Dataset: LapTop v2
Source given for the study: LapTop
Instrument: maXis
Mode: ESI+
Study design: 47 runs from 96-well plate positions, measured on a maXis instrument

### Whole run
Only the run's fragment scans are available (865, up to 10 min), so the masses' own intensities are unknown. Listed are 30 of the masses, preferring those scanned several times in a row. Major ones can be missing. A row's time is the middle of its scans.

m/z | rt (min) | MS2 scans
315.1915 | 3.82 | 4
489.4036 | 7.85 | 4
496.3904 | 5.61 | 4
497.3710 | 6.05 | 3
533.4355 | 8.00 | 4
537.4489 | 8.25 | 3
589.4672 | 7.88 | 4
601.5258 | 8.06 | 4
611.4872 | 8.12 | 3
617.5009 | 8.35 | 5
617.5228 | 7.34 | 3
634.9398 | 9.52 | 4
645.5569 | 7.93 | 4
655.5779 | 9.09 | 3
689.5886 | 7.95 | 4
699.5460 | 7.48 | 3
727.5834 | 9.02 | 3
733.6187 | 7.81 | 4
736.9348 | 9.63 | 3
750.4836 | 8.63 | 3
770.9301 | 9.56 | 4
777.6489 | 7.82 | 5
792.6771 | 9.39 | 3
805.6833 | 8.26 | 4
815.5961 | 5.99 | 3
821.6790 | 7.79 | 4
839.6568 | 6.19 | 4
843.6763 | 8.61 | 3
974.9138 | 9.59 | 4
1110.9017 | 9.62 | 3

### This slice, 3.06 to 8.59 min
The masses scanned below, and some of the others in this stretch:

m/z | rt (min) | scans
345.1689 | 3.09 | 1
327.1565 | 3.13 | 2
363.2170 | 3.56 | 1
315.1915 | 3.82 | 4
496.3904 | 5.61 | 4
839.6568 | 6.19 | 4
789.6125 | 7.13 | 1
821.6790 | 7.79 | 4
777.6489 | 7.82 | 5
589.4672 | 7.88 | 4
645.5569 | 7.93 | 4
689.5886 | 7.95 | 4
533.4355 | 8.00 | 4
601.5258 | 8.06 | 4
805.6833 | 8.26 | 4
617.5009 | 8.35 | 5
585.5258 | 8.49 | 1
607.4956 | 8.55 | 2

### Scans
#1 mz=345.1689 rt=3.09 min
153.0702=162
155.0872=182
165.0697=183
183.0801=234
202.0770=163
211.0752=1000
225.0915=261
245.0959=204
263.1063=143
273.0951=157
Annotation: Ion formula C20H25O5+; adduct and structure open. Estimated probability 0.92.
Fragment ions:
263.1063 = C18H15O2+
245.0959 = C18H13O+
225.0915 = C15H13O2+
211.0752 = C14H11O2+
183.0801 = C13H11O+
165.0697 = C13H9+
153.0702 = C12H9+

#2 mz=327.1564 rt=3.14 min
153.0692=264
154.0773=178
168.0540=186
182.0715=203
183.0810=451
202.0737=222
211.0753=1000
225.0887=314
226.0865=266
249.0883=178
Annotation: Tentative composition C20H23O4+. This ion alone may not settle the call.

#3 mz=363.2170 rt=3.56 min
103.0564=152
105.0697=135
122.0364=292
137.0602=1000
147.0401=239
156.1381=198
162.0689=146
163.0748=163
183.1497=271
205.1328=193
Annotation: Tentative composition C21H31O5+. Estimated probability 0.59.
Fragment ions:
163.0748 = C10H11O2+
137.0602 = C8H9O2+
122.0364 = C7H6O2+•
105.0697 = C8H9+

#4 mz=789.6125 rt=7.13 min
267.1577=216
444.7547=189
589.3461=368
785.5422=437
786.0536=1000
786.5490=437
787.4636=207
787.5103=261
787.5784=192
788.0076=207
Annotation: Tentative composition C43H86N2O8P+. A better scan would help confirm this.

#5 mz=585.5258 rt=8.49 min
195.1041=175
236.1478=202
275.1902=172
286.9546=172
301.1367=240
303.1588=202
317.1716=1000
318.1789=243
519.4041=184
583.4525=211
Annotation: Tentative composition C39H69O3+.

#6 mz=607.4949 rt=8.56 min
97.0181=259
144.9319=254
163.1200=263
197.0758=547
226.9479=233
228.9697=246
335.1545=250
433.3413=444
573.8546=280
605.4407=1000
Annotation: Tentative composition C37H67O6+.

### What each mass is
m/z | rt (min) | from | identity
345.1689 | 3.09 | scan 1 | C20H25O5+
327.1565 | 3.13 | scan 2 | tentatively C20H23O4+
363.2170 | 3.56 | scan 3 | tentatively C21H31O5+
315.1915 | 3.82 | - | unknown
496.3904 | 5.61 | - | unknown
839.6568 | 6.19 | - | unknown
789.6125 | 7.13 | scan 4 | tentatively C43H86N2O8P+
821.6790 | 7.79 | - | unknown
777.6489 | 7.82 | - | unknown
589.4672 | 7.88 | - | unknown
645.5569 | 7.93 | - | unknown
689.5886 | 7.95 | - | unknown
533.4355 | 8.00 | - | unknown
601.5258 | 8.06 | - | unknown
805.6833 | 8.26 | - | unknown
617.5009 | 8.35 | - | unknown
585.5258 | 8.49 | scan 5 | tentatively C39H69O3+
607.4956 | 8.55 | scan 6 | tentatively C37H67O6+